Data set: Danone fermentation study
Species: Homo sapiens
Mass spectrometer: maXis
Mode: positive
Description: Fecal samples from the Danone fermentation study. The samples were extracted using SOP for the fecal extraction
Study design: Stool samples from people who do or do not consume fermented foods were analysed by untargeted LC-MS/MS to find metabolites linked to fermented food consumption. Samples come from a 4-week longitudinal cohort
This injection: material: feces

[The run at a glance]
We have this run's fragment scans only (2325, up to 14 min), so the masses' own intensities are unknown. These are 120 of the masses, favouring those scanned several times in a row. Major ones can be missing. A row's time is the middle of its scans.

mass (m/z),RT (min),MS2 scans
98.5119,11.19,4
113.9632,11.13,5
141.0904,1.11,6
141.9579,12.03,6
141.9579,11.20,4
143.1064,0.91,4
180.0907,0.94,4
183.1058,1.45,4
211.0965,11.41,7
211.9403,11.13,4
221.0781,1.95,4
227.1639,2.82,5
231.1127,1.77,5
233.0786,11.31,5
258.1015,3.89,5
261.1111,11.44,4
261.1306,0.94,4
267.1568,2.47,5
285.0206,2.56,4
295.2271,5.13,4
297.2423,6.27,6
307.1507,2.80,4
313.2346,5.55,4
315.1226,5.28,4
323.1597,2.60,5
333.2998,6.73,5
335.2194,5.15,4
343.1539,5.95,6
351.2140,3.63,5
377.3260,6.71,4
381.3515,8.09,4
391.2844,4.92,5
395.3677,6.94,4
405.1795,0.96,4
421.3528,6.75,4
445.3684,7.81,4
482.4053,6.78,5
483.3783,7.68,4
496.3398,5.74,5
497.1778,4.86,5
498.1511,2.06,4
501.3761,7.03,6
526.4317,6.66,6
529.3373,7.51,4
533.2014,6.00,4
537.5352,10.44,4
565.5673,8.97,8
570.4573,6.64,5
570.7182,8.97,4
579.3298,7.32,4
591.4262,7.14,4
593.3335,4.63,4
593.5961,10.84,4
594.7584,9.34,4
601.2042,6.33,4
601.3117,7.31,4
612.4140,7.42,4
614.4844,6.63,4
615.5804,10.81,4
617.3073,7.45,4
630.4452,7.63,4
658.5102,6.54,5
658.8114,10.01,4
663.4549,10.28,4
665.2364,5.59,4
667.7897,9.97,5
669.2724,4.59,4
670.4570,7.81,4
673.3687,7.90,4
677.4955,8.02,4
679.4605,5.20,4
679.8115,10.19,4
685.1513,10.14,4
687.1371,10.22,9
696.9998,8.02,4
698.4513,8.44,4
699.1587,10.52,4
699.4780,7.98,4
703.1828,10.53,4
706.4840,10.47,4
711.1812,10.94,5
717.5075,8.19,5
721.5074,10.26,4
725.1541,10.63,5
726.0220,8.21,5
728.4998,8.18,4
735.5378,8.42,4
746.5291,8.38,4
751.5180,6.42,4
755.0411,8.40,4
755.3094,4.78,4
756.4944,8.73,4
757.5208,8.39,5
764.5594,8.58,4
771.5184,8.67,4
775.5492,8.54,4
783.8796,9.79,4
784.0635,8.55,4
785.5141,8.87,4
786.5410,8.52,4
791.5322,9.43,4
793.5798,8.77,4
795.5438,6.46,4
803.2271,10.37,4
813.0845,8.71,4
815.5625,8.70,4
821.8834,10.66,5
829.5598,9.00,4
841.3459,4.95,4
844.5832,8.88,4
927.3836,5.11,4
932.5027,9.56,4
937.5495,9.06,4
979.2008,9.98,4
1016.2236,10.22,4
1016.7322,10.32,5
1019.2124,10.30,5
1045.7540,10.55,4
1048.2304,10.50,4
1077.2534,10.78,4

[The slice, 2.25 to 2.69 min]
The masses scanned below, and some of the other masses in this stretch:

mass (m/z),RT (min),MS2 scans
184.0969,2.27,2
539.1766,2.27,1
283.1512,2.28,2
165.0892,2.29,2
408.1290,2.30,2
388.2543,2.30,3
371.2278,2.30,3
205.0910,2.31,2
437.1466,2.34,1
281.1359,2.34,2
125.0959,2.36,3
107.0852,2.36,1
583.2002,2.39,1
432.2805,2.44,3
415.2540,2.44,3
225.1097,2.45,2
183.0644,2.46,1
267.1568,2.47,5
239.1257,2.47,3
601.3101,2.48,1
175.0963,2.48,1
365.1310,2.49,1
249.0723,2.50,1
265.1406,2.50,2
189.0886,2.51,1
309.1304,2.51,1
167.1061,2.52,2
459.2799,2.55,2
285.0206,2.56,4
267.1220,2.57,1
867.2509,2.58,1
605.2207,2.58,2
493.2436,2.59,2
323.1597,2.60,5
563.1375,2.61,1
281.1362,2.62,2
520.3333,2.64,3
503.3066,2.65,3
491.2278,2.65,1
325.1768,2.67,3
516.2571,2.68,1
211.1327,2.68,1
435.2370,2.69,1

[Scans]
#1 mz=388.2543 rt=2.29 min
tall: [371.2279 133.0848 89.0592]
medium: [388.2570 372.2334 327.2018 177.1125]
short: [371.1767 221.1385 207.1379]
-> C16H34O9, seen as [M+NH4]+; assigned to Octaethylene glycol, OCCOCCOCCOCCOCCOCCOCCOCCO. Estimated probability 0.90. Likely class: Organooxygen compounds.
Ranked candidates for C16H34O9 [M+NH4]+: Octaethylene glycol, OCCOCCOCCOCCOCCOCCOCCOCCO: 0.90 | none of these: 0.10
Peak assignments: 89.0592 C4H9O2+ (*CCOCCO) | 133.0848 C6H13O3+ (*CCOCCOCCO) | 177.1125 C8H17O4+ (*CCOCCOCCOCCO) | 327.2018 C14H31O8+ (*OCCOCCOCCOCCOCCOCCOCCO) | 371.2279 C16H35O9+ (NH3 lost) | 388.2570 C16H38NO9+ precursor

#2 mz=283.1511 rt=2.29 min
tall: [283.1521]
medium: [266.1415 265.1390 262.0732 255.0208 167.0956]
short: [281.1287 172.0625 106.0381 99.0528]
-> Formula: undetermined. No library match.

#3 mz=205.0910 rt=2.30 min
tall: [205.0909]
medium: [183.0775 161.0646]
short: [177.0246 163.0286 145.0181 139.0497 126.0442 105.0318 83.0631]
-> Formula: undetermined. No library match.

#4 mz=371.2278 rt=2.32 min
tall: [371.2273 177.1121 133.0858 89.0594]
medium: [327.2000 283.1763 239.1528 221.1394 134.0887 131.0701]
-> Elutes with scan 1, and together they fit one molecule, C16H34O9, as [M+NH4]+ there and [M+H]+ here. So this ion is probably C16H35O9+.
Peak assignments: 89.0594 C4H9O2+ | 131.0701 C6H11O3+ | 133.0858 C6H13O3+ | 177.1121 C8H17O4+ | 283.1763 C12H27O7+ (C4H8O2 lost) | 327.2000 C14H31O8+ (C2H4O lost) | 371.2273 C16H35O9+ precursor

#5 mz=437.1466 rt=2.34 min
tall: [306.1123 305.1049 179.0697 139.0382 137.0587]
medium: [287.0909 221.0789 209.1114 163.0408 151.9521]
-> Ion formula probably C21H25O10+. This scan alone may not settle the call.

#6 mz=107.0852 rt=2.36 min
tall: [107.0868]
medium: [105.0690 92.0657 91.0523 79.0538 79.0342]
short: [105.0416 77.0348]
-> Ion formula C8H11+; adduct and structure open. This scan alone may not settle the call.

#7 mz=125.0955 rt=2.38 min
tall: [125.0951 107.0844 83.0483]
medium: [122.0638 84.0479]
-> C8H13O+; most likely C8H12O as [M+H]+. No structure assigned. Estimated probability 0.95.
Peak assignments: 83.0483 C5H7O+ (C3H6 lost) | 107.0844 C8H11+ (H2O lost) | 125.0951 C8H13O+ precursor

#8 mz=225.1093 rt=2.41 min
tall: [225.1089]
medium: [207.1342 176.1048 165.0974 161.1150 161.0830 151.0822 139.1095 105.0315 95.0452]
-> Ion formula probably C10H18NaO4+. This scan alone may not settle the call.

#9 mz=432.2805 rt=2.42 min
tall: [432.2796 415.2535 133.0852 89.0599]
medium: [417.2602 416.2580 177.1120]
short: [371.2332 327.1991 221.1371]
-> [M+NH4]+ of C18H38O10, probably Nonaethylene glycol, OCCOCCOCCOCCOCCOCCOCCOCCOCCO. Estimated probability 0.87. Likely class: Organooxygen compounds.
Ranked candidates for C18H38O10 [M+NH4]+: Nonaethylene glycol, OCCOCCOCCOCCOCCOCCOCCOCCOCCO: 0.87 | none of these: 0.13
Peak assignments: 89.0599 C4H9O2+ (*CCOCCO) | 133.0852 C6H13O3+ (*CCOCCOCCO) | 177.1120 C8H17O4+ (*CCOCCOCCOCCO) | 221.1371 C10H21O5+ (*CCOCCOCCOCCOCCO) | 415.2535 C18H39O10+ (NH3 lost) | 432.2796 C18H42NO10+ precursor

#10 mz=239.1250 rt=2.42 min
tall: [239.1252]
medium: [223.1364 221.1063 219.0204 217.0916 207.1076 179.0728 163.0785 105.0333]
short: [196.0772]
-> Ion formula probably C11H20NaO4+. This scan alone may not settle the call.

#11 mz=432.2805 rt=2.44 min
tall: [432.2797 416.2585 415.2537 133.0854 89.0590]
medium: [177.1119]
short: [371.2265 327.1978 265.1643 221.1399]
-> [M+NH4]+ of C18H38O10, probably Nonaethylene glycol, OCCOCCOCCOCCOCCOCCOCCOCCOCCO. Estimated probability 0.87. Likely class: Organooxygen compounds.
Ranked candidates for C18H38O10 [M+NH4]+: Nonaethylene glycol, OCCOCCOCCOCCOCCOCCOCCOCCOCCO: 0.87 | none of these: 0.13
Peak assignments: 89.0590 C4H9O2+ (*CCOCCO) | 133.0854 C6H13O3+ (*CCOCCOCCO) | 177.1119 C8H17O4+ (*CCOCCOCCOCCO) | 415.2537 C18H39O10+ (NH3 lost) | 432.2797 C18H42NO10+ precursor

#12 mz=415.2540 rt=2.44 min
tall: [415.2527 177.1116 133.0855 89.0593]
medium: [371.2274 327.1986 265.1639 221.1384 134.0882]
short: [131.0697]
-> Comes out with scan 9, and together they fit one molecule, C18H38O10, as [M+NH4]+ there and [M+H]+ here. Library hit: Nonaethylene glycol; C18H38O10; [M+H]+; OCCOCCOCCOCCOCCOCCOCCOCCOCCO. Class: Organic oxygen compounds > Organooxygen compounds.
Peak assignments: 89.0593 C4H9O2+ (*CCOCCO) | 131.0697 C6H11O3+ | 133.0855 C6H13O3+ (*CCOCCOCCO) | 177.1116 C8H17O4+ (*CCOCCOCCOCCO) | 221.1384 C10H21O5+ (*CCOCCOCCOCCOCCO) | 265.1639 C12H25O6+ (*CCOCCOCCOCCOCCOCCO) | 371.2274 C16H35O9+ (C2H4O lost) | 415.2527 C18H39O10+ precursor

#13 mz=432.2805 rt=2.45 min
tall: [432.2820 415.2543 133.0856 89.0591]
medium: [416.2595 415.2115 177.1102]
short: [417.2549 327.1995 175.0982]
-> [M+NH4]+ of C18H38O10, probably Nonaethylene glycol, OCCOCCOCCOCCOCCOCCOCCOCCOCCO. Estimated probability 0.86. Likely class: Organooxygen compounds.
Ranked candidates for C18H38O10 [M+NH4]+: Nonaethylene glycol, OCCOCCOCCOCCOCCOCCOCCOCCOCCO: 0.86 | none of these: 0.14
Peak assignments: 89.0591 C4H9O2+ (*CCOCCO) | 133.0856 C6H13O3+ (*CCOCCOCCO) | 327.1995 C14H31O8+ (*OCCOCCOCCOCCOCCOCCOCCO) | 415.2543 C18H39O10+ (NH3 lost) | 432.2820 C18H42NO10+ precursor

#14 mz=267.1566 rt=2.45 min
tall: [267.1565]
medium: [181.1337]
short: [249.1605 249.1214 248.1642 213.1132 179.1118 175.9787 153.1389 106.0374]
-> Ion formula C13H24NaO4+; adduct and structure open. This scan alone may not settle the call.

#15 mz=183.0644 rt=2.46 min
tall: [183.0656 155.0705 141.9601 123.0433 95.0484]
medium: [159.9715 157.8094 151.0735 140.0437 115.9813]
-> [M+H]+ of C9H10O4, probably Syringaldehyde, COc1cc(C=O)cc(OC)c1O. Estimated probability 0.78. Likely class: Phenols.
Ranked candidates for C9H10O4 [M+H]+: Syringaldehyde, COc1cc(C=O)cc(OC)c1O: 0.78 | none of these: 0.22
Peak assignments: 95.0484 C6H7O+ (C3H4O3 lost) | 123.0433 C7H7O2+ (C2H4O2 lost) | 155.0705 C8H11O3+ (CO lost) | 183.0656 C9H11O4+ precursor

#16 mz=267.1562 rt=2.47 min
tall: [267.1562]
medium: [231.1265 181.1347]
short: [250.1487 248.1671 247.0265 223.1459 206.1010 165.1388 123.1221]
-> Ion formula probably C13H24NaO4+. This scan alone may not settle the call.

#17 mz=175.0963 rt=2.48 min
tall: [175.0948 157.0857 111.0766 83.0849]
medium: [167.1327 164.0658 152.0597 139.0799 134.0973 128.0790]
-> C8H15O4+; most likely C8H14O4 as [M+H]+. No structure assigned. This scan alone may not settle the call. Estimated probability 0.86.
Ranked candidates for C8H14O4 [M+H]+: Suberic acid, O=C(O)CCCCCCC(=O)O: 0.14 | 5-hydroxy-6-(hydroxymethyl)-3,4-dimethyloxan-2-one, CC1C(=O)OC(CO)C(O)C1C: 0.03 | none of these: 0.83
Peak assignments: 83.0849 C6H11+ (C2H4O4 lost) | 157.0857 C8H13O3+ (H2O lost) | 175.0948 C8H15O4+ precursor

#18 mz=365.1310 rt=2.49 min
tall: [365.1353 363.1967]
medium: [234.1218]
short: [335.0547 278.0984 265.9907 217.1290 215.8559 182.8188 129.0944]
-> Formula: undetermined. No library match.

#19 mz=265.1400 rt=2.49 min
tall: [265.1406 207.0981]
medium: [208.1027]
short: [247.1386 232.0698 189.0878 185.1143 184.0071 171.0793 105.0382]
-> Ion formula probably C13H22NaO4+. This scan alone may not settle the call. Estimated probability 0.81.
Peak assignments: 185.1143 C8H18NaO3+ (C5H4O lost) | 189.0878 C10H14NaO2+ (C3H8O2 lost) | 207.0981 C10H16NaO3+ (C3H6O lost) | 265.1406 C13H22NaO4+ precursor

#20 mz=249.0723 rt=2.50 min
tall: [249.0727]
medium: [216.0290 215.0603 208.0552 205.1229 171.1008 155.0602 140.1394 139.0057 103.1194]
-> Ion formula probably C11H14NaO5+. This scan alone may not settle the call.

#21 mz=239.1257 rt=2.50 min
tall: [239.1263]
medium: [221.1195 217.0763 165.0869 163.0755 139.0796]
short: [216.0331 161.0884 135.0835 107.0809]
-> Ion formula probably C11H20NaO4+. This scan alone may not settle the call.

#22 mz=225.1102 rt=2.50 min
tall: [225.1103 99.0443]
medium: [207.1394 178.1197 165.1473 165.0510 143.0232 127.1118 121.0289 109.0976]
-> Ion formula probably C10H18NaO4+. This scan alone may not settle the call.

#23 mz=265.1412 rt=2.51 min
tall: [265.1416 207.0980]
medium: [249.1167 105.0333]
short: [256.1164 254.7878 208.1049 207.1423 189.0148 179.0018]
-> Ion formula probably C13H22NaO4+. Estimated probability 0.82.
Peak assignments: 105.0333 C7H5O+ | 207.0980 C10H16NaO3+ (C3H6O lost) | 265.1416 C13H22NaO4+ precursor

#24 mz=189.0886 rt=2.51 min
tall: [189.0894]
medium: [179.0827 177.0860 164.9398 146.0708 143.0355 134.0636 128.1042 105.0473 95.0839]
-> Ion formula C10H14NaO2+; adduct and structure open. Another ion of the same compound would help confirm this.

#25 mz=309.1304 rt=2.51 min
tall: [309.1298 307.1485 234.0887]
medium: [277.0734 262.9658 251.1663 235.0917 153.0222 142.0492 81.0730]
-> Ion formula probably C14H22NaO6+. This scan alone may not settle the call.

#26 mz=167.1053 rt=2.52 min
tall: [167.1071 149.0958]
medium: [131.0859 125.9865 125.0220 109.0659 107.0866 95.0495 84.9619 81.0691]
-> Precursor loses H2O to 149.0958. Fragments with one fitting formula: 95.0495 C6H7O+, 81.0691 C6H9+. Formula: undetermined. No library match.

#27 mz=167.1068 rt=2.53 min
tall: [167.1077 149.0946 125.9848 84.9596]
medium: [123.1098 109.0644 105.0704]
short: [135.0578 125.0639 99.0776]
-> C10H15O2+; most likely C10H14O2 as [M+H]+. No structure assigned.

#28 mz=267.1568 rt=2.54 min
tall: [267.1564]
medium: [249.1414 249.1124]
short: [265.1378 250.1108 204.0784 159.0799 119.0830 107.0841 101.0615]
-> Ion formula C13H24NaO4+; adduct and structure open. This scan alone may not settle the call.

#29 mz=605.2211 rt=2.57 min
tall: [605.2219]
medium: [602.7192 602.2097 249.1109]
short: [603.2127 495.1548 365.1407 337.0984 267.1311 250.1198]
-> Ion formula probably C28H38NaO13+. This scan alone may not settle the call.

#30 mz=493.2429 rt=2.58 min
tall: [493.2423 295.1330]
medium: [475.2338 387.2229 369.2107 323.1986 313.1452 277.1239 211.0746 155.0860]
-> Precursor loses H2O to 475.2338. Fragments with one fitting formula: 155.0860 C12H11+. Formula: undetermined. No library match.

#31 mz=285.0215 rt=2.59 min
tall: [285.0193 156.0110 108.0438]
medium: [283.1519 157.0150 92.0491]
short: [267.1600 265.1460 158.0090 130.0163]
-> [M+H]+ of C10H9ClN4O2S, probably Sulfachloropyridazine, Nc1ccc(S(=O)(=O)Nc2ccc(Cl)nn2)cc1. Estimated probability 0.87. Likely class: Benzene and substituted derivatives.
Ranked candidates for C10H9ClN4O2S [M+H]+: Sulfachloropyridazine, Nc1ccc(S(=O)(=O)Nc2ccc(Cl)nn2)cc1: 0.87 | Sulfaclozine, Nc1ccc(S(=O)(=O)Nc2cncc(Cl)n2)cc1: 0.04 | none of these: 0.09
Peak assignments: 92.0491 C6H6N+ (*c1ccc(N)cc1) | 108.0438 C6H6NO+ | 156.0110 C6H6NO2S+ (*S(=O)(=O)c1ccc(N)cc1) | 285.0193 C10H10ClN4O2S+ precursor

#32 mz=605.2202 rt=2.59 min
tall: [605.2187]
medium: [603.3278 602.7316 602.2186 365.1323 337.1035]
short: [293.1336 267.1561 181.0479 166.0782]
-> Ion formula probably C28H38NaO13+. This scan alone may not settle the call.

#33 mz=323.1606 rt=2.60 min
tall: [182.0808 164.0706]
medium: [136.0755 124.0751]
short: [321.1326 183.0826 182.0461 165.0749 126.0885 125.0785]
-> Ion formula probably C16H23N2O5+. Estimated probability 0.51.
Peak assignments: 124.0751 C7H10NO+ | 136.0755 C8H10NO+ | 164.0706 C9H10NO2+ | 182.0808 C9H12NO3+

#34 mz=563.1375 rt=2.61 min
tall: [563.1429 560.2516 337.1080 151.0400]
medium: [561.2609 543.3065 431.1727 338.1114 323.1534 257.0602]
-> Ion formula probably C24H28NaO14+. This scan alone may not settle the call.

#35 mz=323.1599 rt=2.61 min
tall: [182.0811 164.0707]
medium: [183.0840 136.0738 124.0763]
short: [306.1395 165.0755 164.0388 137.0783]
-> Ion formula probably C16H23N2O5+. Estimated probability 0.51.
Peak assignments: 124.0763 C7H10NO+ | 164.0707 C9H10NO2+ | 182.0811 C9H12NO3+

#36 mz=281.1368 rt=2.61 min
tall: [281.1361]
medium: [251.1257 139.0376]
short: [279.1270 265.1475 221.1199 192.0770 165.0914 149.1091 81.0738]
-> Precursor loses CH2O to 251.1257. Formula: undetermined. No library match.

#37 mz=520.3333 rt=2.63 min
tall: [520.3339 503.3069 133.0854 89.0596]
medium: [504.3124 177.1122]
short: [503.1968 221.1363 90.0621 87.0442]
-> [M+NH4]+ of C22H46O12, probably undecaethylene glycol, OCCOCCOCCOCCOCCOCCOCCOCCOCCOCCOCCO. Estimated probability 0.86. Likely class: Organooxygen compounds.
Ranked candidates for C22H46O12 [M+NH4]+: undecaethylene glycol, OCCOCCOCCOCCOCCOCCOCCOCCOCCOCCOCCO: 0.86 | none of these: 0.14
Peak assignments: 87.0442 C4H7O2+ | 89.0596 C4H9O2+ (*CCOCCO) | 133.0854 C6H13O3+ (*CCOCCOCCO) | 177.1122 C8H17O4+ (*CCOCCOCCOCCO) | 503.3069 C22H47O12+ (NH3 lost) | 520.3339 C22H50NO12+ precursor

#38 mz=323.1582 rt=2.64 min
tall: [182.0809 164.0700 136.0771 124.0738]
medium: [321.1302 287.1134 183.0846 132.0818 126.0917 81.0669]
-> Ion formula probably C16H23N2O5+. This scan alone may not settle the call. Estimated probability 0.88.
Peak assignments: 126.0917 C7H12NO+ | 164.0700 C9H10NO2+ | 182.0809 C9H12NO3+

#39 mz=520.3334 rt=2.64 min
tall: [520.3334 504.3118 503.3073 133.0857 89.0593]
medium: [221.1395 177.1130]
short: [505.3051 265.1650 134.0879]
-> [M+NH4]+ of C22H46O12, probably undecaethylene glycol, OCCOCCOCCOCCOCCOCCOCCOCCOCCOCCOCCO. Estimated probability 0.86. Likely class: Organooxygen compounds.
Ranked candidates for C22H46O12 [M+NH4]+: undecaethylene glycol, OCCOCCOCCOCCOCCOCCOCCOCCOCCOCCOCCO: 0.86 | none of these: 0.14
Peak assignments: 89.0593 C4H9O2+ (*CCOCCO) | 133.0857 C6H13O3+ (*CCOCCOCCO) | 503.3073 C22H47O12+ (NH3 lost) | 520.3334 C22H50NO12+ precursor

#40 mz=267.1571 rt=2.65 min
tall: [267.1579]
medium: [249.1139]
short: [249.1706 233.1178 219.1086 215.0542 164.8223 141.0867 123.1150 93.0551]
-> Ion formula probably C15H23O4+. This scan alone may not settle the call.

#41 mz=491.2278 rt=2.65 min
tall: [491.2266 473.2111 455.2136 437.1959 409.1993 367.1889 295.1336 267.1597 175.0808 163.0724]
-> Ion formula probably C26H35O9+.

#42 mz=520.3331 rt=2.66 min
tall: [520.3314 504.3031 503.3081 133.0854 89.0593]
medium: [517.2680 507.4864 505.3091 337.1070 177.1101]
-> Ion formula probably C22H50NO12+. This scan alone may not settle the call. Estimated probability 0.89.
Peak assignments: 89.0593 C4H9O2+ | 133.0854 C6H13O3+ | 503.3081 C22H47O12+ (NH3 lost) | 504.3031 C21H46NO12+ (CH4 lost) | 520.3314 C22H50NO12+ precursor

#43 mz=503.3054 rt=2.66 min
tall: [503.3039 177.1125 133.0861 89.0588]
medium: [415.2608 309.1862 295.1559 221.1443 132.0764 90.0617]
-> Elutes with scan 37, and the two masses fit one molecule, C22H46O12, as [M+NH4]+ there and [M+H]+ here. [M+H]+ of C22H46O12, probably undecaethylene glycol, OCCOCCOCCOCCOCCOCCOCCOCCOCCOCCOCCO. Estimated probability 0.83. Likely class: Organooxygen compounds.
Ranked candidates for C22H46O12 [M+H]+: undecaethylene glycol, OCCOCCOCCOCCOCCOCCOCCOCCOCCOCCOCCO: 0.83 | none of these: 0.17
Peak assignments: 89.0588 C4H9O2+ (*CCOCCO) | 133.0861 C6H13O3+ (*CCOCCOCCO) | 177.1125 C8H17O4+ (*CCOCCOCCOCCO) | 503.3039 C22H47O12+ precursor

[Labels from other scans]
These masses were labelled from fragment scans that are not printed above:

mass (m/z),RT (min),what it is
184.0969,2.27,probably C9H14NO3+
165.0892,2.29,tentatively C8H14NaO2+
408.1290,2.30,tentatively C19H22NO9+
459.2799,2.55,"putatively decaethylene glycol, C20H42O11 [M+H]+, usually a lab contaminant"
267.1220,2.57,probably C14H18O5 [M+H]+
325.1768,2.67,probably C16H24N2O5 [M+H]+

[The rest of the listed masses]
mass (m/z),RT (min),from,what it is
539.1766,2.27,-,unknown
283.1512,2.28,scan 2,unknown
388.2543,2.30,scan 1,"Octaethylene glycol, C16H34O9 [M+NH4]+, usually a lab contaminant"
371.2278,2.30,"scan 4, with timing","probably [M+H]+ of the molecule that gives 388.2543 (Octaethylene glycol), usually a lab contaminant"
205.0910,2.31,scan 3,unknown
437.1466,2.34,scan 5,tentatively C21H25O10+
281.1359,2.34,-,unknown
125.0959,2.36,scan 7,probably C8H12O [M+H]+
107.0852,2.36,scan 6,probably C8H11+
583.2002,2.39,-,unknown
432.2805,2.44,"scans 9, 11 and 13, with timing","probably [M+NH4]+ of the molecule that gives 415.2540 (putatively Nonaethylene glycol), usually a lab contaminant"
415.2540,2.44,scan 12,"putatively Nonaethylene glycol, C18H38O10 [M+H]+, usually a lab contaminant"
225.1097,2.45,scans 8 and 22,tentatively C10H18NaO4+
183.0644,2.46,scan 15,"likely Syringaldehyde, C9H10O4 [M+H]+"
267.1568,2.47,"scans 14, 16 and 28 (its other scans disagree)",probably C13H24NaO4+
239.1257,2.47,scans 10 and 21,tentatively C11H20NaO4+
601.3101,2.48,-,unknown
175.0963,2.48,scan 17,probably C8H14O4 [M+H]+
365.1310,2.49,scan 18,unknown
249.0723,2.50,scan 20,tentatively C11H14NaO5+
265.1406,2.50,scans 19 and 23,tentatively C13H22NaO4+
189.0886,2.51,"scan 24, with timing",probably [M+Na]+ of the molecule that gives 167.1061 (C10H14O2)
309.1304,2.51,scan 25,tentatively C14H22NaO6+
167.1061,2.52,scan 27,probably C10H14O2 [M+H]+
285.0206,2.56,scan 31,"likely Sulfachloropyridazine, C10H9ClN4O2S [M+H]+, often an added standard"
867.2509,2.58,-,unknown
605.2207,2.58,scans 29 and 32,tentatively C28H38NaO13+
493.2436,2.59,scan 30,unknown
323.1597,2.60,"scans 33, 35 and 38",tentatively C16H23N2O5+
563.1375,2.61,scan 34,tentatively C24H28NaO14+
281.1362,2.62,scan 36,unknown
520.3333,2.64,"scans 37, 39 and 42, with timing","probably [M+NH4]+ of the molecule that gives 503.3066 (likely undecaethylene glycol), usually a lab contaminant"
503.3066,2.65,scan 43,"likely undecaethylene glycol, C22H46O12 [M+H]+, usually a lab contaminant"
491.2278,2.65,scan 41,tentatively C26H35O9+
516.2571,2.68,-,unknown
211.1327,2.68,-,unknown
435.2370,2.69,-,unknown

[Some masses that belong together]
- At 2.30 min, 2 masses probably come from one molecule, Octaethylene glycol (C16H34O9), usually a lab contaminant: 388.2543 [M+NH4]+ and 371.2278 [M+H]+.
- At 2.44 min, 2 masses probably come from one molecule, putatively Nonaethylene glycol (C18H38O10), usually a lab contaminant: 415.2540 [M+H]+ and 432.2805 [M+NH4]+.
- At 2.52 min, 2 masses probably come from one molecule, C10H14O2: 167.1061 [M+H]+ and 189.0886 [M+Na]+.
- At 2.65 min, 2 masses probably come from one molecule, likely undecaethylene glycol (C22H46O12), usually a lab contaminant: 503.3066 [M+H]+ and 520.3333 [M+NH4]+.